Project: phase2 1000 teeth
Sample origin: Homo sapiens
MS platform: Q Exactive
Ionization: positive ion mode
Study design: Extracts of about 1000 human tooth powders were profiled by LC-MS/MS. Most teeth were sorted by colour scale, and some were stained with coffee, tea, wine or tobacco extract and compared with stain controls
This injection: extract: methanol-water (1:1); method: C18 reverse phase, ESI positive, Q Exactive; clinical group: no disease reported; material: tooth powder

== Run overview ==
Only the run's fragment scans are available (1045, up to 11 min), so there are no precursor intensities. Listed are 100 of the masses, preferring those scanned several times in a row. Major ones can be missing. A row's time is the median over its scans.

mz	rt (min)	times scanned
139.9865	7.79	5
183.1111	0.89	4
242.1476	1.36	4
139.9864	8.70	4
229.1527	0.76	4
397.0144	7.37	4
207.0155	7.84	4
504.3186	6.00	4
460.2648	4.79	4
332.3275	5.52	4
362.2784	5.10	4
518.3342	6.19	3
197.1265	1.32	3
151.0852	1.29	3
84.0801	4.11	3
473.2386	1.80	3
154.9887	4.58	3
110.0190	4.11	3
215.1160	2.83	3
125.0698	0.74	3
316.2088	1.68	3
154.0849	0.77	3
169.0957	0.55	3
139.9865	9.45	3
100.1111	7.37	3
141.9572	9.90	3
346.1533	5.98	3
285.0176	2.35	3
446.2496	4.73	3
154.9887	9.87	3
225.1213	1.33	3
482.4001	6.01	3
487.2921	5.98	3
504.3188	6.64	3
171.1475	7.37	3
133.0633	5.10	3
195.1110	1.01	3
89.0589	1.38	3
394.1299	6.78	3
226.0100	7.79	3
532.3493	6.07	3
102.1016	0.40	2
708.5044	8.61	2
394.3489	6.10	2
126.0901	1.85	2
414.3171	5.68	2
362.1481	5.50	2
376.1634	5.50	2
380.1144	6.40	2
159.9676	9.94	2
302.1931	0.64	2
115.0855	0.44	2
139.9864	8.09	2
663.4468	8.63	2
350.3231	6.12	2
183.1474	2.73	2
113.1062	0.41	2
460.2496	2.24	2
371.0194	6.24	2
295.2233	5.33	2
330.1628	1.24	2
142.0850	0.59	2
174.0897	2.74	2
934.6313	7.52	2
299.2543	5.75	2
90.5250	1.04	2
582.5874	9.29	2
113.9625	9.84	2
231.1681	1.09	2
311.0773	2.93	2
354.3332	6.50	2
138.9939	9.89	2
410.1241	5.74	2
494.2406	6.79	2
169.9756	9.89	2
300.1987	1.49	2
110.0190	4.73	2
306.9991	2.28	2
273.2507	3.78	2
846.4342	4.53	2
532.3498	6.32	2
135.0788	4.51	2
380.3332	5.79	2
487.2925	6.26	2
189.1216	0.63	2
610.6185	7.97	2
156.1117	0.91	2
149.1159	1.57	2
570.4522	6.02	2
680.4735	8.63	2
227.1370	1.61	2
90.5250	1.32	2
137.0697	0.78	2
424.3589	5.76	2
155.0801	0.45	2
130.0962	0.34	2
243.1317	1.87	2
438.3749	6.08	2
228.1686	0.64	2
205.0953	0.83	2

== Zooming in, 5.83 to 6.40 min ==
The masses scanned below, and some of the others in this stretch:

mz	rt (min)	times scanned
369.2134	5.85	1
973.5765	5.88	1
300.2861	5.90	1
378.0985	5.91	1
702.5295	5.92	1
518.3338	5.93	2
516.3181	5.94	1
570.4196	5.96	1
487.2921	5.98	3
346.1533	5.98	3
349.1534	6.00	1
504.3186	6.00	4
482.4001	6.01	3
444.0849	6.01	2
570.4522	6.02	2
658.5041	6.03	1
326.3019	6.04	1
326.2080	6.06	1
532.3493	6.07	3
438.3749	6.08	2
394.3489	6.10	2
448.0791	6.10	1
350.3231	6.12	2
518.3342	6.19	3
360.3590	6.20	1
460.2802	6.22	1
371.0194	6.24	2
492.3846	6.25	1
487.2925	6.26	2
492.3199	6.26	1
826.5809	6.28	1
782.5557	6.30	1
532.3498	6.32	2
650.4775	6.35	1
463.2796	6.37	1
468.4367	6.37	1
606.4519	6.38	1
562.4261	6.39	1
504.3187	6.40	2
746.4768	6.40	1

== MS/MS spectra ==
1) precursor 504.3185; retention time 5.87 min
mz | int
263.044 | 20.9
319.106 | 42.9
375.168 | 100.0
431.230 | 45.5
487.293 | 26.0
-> Tentatively CC(C)(C)c1cc2c(c(C(C)(C)C)c1)OP(=O)(O)Oc1c(cc(C(C)(C)C)cc1C(C)(C)C)C2 (C29H43O4P, [M+NH4]+). (p = 0.63).
Ranked candidates for C29H43O4P [M+NH4]+:
CC(C)(C)c1cc2c(c(C(C)(C)C)c1)OP(=O)(O)Oc1c(cc(C(C)(C)C)cc1C(C)(C)C)C2 (0.63)
not listed (0.37)
Annotated peaks:
263.044: C13H12O4P+
319.106: C17H20O4P+
375.168: C21H28O4P+
431.230: C25H36O4P+ (C4H11N lost)
487.293: C29H44O4P+ (NH3 lost)

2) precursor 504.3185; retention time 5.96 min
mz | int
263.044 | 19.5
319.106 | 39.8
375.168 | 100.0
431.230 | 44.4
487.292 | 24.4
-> Tentatively CC(C)(C)c1cc2c(c(C(C)(C)C)c1)OP(=O)(O)Oc1c(cc(C(C)(C)C)cc1C(C)(C)C)C2 (C29H43O4P, [M+NH4]+). (p = 0.63).
Ranked candidates for C29H43O4P [M+NH4]+:
CC(C)(C)c1cc2c(c(C(C)(C)C)c1)OP(=O)(O)Oc1c(cc(C(C)(C)C)cc1C(C)(C)C)C2 (0.63)
not listed (0.37)
Annotated peaks:
263.044: C13H12O4P+
319.106: C17H20O4P+
375.168: C21H28O4P+
431.230: C25H36O4P+ (C4H11N lost)
487.292: C29H44O4P+ (NH3 lost)

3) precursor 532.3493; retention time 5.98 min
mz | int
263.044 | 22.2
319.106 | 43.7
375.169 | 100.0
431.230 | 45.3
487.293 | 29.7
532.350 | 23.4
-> Tentative composition C24H54NO9S+. This scan alone may not settle the call.

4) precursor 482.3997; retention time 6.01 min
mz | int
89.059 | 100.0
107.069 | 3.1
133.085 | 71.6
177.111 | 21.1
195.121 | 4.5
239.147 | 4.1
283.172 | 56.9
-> Likely formula C25H52O7 ([M+NH4]+, ion C25H56NO7+). (p = 0.89).
Ranked candidates for C25H52O7 [M+NH4]+:
CCCCCCCCCCCCCOCCOCCOCCOCCOCCOCCO (0.27)
CCCCCCCCCCCC(C)OCCOCCOCCOCCOCCOCCO (in silico) (0.08)
not listed (0.65)
Annotated peaks:
195.121: C8H19O5+
239.147: C10H23O6+
283.172: C12H27O7+

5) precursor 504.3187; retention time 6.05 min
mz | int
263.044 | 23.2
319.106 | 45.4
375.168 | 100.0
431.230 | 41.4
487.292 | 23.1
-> Tentatively CC(C)(C)c1cc2c(c(C(C)(C)C)c1)OP(=O)(O)Oc1c(cc(C(C)(C)C)cc1C(C)(C)C)C2 (C29H43O4P, [M+NH4]+). (p = 0.63).
Ranked candidates for C29H43O4P [M+NH4]+:
CC(C)(C)c1cc2c(c(C(C)(C)C)c1)OP(=O)(O)Oc1c(cc(C(C)(C)C)cc1C(C)(C)C)C2 (0.63)
not listed (0.37)
Annotated peaks:
263.044: C13H12O4P+
319.106: C17H20O4P+
375.168: C21H28O4P+
431.230: C25H36O4P+ (C4H11N lost)
487.292: C29H44O4P+ (NH3 lost)

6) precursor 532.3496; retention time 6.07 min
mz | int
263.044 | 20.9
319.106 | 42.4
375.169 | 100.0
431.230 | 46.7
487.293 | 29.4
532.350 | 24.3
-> Tentative composition C24H54NO9S+. This scan alone may not settle the call.

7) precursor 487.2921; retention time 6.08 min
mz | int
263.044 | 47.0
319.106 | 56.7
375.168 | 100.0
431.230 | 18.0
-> This mass peaks at the same time as that of scan 1, and the two masses fit one molecule, C29H43O4P, as [M+NH4]+ there and [M+H]+ here. Tentatively CC(C)(C)c1cc2c(c(C(C)(C)C)c1)OP(=O)(O)Oc1c(cc(C(C)(C)C)cc1C(C)(C)C)C2 (C29H43O4P, [M+H]+). (p = 0.54). Likely class: Organic phosphoric acids and derivatives.
Ranked candidates for C29H43O4P [M+H]+:
CC(C)(C)c1cc2c(c(C(C)(C)C)c1)OP(=O)(O)Oc1c(cc(C(C)(C)C)cc1C(C)(C)C)C2 (0.54)
CC(C)(C)c1ccc2c(C(C)(C)C)c1Cc1c(C(C)(C)C)ccc(c1C(C)(C)C)OP(=O)(O)O2 (0.04)
COP1(=O)Oc2c(cc(C(C)(C)C)cc2C(C)(C)C)-c2cc(C(C)(C)C)cc(C(C)(C)C)c2O1 (0.04)
CC(C)(C)c1cc2c(c(C(C)(C)C)c1)Cc1c(cc(C(C)(C)C)cc1C(C)(C)C)OP(=O)(O)O2 (0.04)
not listed (0.34)
Annotated peaks:
263.044: C13H12O4P+
319.106: C17H20O4P+
375.168: C21H28O4P+
431.230: C25H36O4P+ (C4H8 lost)

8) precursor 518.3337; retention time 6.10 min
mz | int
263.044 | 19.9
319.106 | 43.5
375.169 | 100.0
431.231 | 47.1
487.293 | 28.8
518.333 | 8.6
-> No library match. Formula candidates: C32H44N3O3+, score 0.28. Losses from the precursor: CH5N to 487.293.

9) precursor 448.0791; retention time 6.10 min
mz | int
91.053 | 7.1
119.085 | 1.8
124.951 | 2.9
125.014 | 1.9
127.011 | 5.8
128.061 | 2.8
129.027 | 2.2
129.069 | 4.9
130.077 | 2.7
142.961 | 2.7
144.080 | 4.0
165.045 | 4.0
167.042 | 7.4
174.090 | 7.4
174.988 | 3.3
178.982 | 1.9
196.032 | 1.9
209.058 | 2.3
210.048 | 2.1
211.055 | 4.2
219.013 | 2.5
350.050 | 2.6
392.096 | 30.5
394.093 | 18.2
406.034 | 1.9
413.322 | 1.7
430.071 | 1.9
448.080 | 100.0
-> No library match. No confident formula. Fragments with one fitting formula: 144.080 C10H10N+, 129.069 C10H9+, 119.085 C9H11+, 91.053 C7H7+.

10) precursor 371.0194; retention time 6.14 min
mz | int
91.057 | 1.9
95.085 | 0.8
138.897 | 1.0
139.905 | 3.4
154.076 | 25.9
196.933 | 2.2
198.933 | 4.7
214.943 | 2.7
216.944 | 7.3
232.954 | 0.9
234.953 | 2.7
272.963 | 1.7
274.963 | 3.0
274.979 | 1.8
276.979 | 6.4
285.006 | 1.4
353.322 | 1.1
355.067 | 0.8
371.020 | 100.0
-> Reads as inorganic or metal-containing ion. (p = 0.80)

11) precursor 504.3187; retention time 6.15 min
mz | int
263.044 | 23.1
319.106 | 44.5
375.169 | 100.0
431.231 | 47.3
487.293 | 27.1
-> Tentatively CC(C)(C)c1cc2c(c(C(C)(C)C)c1)OP(=O)(O)Oc1c(cc(C(C)(C)C)cc1C(C)(C)C)C2 (C29H43O4P, [M+NH4]+). (p = 0.63).
Ranked candidates for C29H43O4P [M+NH4]+:
CC(C)(C)c1cc2c(c(C(C)(C)C)c1)OP(=O)(O)Oc1c(cc(C(C)(C)C)cc1C(C)(C)C)C2 (0.63)
not listed (0.37)
Annotated peaks:
263.044: C13H12O4P+
319.106: C17H20O4P+
375.169: C21H28O4P+
431.231: C25H36O4P+ (C4H11N lost)
487.293: C29H44O4P+ (NH3 lost)

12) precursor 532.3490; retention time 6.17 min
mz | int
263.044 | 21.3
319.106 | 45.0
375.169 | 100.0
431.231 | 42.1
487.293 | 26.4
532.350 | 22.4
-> Tentative composition C24H54NO9S+. This scan alone may not settle the call.

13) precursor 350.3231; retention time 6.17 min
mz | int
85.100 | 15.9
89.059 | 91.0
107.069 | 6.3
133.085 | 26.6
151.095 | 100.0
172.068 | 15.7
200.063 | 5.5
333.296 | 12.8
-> Tentatively 2-[2-(2-tridecoxyethoxy)ethoxy]ethanol, CCCCCCCCCCCCCOCCOCCOCCO or a related isomer (C19H40O4, [M+NH4]+). (p = 0.55).
Annotated peaks:
85.100: C6H13+
107.069: C4H11O3+
151.095: C6H15O4+
333.296: C19H41O4+ (NH3 lost)

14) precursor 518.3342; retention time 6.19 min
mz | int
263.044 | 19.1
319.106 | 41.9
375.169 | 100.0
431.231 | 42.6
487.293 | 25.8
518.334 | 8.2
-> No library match. Formula candidates: C30H49NO4P+, score 0.36. Losses from the precursor: CH5N to 487.293.

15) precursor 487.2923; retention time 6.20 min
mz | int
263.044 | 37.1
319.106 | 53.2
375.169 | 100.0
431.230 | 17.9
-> Tentatively CC(C)(C)c1cc2c(c(C(C)(C)C)c1)OP(=O)(O)Oc1c(cc(C(C)(C)C)cc1C(C)(C)C)C2 (C29H43O4P, [M+H]+). (p = 0.54). Likely class: Organic phosphoric acids and derivatives.
Ranked candidates for C29H43O4P [M+H]+:
CC(C)(C)c1cc2c(c(C(C)(C)C)c1)OP(=O)(O)Oc1c(cc(C(C)(C)C)cc1C(C)(C)C)C2 (0.54)
CC(C)(C)c1ccc2c(C(C)(C)C)c1Cc1c(C(C)(C)C)ccc(c1C(C)(C)C)OP(=O)(O)O2 (0.04)
COP1(=O)Oc2c(cc(C(C)(C)C)cc2C(C)(C)C)-c2cc(C(C)(C)C)cc(C(C)(C)C)c2O1 (0.04)
CC(C)(C)c1cc2c(c(C(C)(C)C)c1)Cc1c(cc(C(C)(C)C)cc1C(C)(C)C)OP(=O)(O)O2 (0.04)
not listed (0.34)
Annotated peaks:
263.044: C13H12O4P+
319.106: C17H20O4P+
375.169: C21H28O4P+
431.230: C25H36O4P+ (C4H8 lost)

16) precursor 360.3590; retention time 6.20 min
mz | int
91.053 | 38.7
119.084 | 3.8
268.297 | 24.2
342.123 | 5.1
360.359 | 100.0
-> Cetalkonium, CCCCCCCCCCCCCCCC[N+](C)(C)Cc1ccccc1 or a close isomer (C25H46N, [M]+). (p = 0.97).
Annotated peaks:
91.053: C7H7+
119.084: C9H11+
268.297: C18H38N+ (C7H8 lost)
360.359: C25H46N+ (precursor)

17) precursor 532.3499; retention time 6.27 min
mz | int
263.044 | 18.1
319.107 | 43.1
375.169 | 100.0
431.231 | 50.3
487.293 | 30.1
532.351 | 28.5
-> Tentative composition C24H54NO9S+. This scan alone may not settle the call.

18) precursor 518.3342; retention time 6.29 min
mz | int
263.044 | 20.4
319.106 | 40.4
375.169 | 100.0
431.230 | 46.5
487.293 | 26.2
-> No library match. Formula candidates: C30H49NO4P+, score 0.22. Losses from the precursor: CH5N to 487.293.

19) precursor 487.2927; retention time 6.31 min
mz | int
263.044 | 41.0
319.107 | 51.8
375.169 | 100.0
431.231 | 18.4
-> Tentatively CC(C)(C)c1cc2c(c(C(C)(C)C)c1)OP(=O)(O)Oc1c(cc(C(C)(C)C)cc1C(C)(C)C)C2 (C29H43O4P, [M+H]+). (p = 0.54). Likely class: Organic phosphoric acids and derivatives.
Ranked candidates for C29H43O4P [M+H]+:
CC(C)(C)c1cc2c(c(C(C)(C)C)c1)OP(=O)(O)Oc1c(cc(C(C)(C)C)cc1C(C)(C)C)C2 (0.54)
CC(C)(C)c1ccc2c(C(C)(C)C)c1Cc1c(C(C)(C)C)ccc(c1C(C)(C)C)OP(=O)(O)O2 (0.04)
COP1(=O)Oc2c(cc(C(C)(C)C)cc2C(C)(C)C)-c2cc(C(C)(C)C)cc(C(C)(C)C)c2O1 (0.04)
CC(C)(C)c1cc2c(c(C(C)(C)C)c1)Cc1c(cc(C(C)(C)C)cc1C(C)(C)C)OP(=O)(O)O2 (0.04)
not listed (0.34)
Annotated peaks:
263.044: C13H12O4P+
319.107: C17H20O4P+
375.169: C21H28O4P+
431.231: C25H36O4P+ (C4H8 lost)

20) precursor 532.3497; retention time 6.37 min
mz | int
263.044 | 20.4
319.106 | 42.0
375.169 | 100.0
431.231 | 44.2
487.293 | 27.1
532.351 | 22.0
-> Tentative composition C24H54NO9S+. This scan alone may not settle the call.

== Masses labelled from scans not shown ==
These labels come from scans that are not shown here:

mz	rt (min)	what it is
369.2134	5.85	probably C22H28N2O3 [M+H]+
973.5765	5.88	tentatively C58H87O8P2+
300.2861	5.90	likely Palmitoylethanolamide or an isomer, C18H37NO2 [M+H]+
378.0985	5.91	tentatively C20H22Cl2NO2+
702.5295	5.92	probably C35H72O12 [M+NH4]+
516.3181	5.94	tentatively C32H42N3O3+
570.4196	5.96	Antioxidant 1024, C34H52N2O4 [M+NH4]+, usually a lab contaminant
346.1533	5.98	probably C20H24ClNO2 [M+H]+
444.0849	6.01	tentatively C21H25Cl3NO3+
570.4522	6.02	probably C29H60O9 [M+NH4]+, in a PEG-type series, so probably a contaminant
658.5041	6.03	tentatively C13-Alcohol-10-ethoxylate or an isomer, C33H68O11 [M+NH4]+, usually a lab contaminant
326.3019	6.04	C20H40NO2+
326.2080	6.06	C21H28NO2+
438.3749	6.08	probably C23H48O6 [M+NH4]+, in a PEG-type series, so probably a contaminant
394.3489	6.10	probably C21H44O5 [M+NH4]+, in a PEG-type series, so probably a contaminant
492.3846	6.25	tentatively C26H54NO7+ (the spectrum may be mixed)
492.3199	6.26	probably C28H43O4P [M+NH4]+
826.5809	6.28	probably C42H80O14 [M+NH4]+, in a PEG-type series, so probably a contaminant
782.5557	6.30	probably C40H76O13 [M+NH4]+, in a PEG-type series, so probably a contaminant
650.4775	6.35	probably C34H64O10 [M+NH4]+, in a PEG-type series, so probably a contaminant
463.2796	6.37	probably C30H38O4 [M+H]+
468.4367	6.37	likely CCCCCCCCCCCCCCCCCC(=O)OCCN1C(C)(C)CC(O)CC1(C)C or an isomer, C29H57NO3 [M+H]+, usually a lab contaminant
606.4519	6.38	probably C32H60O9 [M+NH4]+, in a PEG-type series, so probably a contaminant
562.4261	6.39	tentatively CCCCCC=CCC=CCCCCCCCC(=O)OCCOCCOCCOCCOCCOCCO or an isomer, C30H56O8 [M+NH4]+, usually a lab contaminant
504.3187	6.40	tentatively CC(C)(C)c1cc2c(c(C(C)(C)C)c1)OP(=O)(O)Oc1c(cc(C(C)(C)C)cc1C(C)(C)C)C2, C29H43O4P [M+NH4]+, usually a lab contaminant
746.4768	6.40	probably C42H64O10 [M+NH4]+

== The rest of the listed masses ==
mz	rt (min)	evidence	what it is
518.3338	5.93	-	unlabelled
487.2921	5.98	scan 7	tentatively CC(C)(C)c1cc2c(c(C(C)(C)C)c1)OP(=O)(O)Oc1c(cc(C(C)(C)C)cc1C(C)(C)C)C2, C29H43O4P [M+H]+, usually a lab contaminant
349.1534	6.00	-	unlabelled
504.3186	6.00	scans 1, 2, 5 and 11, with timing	probably [M+NH4]+ of the molecule that gives 487.2921 (C29H43O4P), usually a lab contaminant
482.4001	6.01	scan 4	probably C25H52O7 [M+NH4]+, in a PEG-type series, so probably a contaminant
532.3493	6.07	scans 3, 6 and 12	tentatively C24H54NO9S+
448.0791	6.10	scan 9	unlabelled
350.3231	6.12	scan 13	tentatively 2-[2-(2-tridecoxyethoxy)ethoxy]ethanol or an isomer, C19H40O4 [M+NH4]+, usually a lab contaminant
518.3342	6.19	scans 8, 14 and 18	unlabelled
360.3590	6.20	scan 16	Cetalkonium or an isomer, C25H46N [M]+, usually a lab contaminant
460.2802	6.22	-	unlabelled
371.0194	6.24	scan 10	probably an inorganic or metal-containing ion
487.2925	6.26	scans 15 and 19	tentatively CC(C)(C)c1cc2c(c(C(C)(C)C)c1)OP(=O)(O)Oc1c(cc(C(C)(C)C)cc1C(C)(C)C)C2, C29H43O4P [M+H]+, usually a lab contaminant
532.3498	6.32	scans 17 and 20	tentatively C24H54NO9S+

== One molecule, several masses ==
- At 5.98 min, 2 masses probably come from one molecule, tentatively CC(C)(C)c1cc2c(c(C(C)(C)C)c1)OP(=O)(O)Oc1c(cc(C(C)(C)C)cc1C(C)(C)C)C2 (C29H43O4P), usually a lab contaminant: 487.2921 [M+H]+ and 504.3186 [M+NH4]+.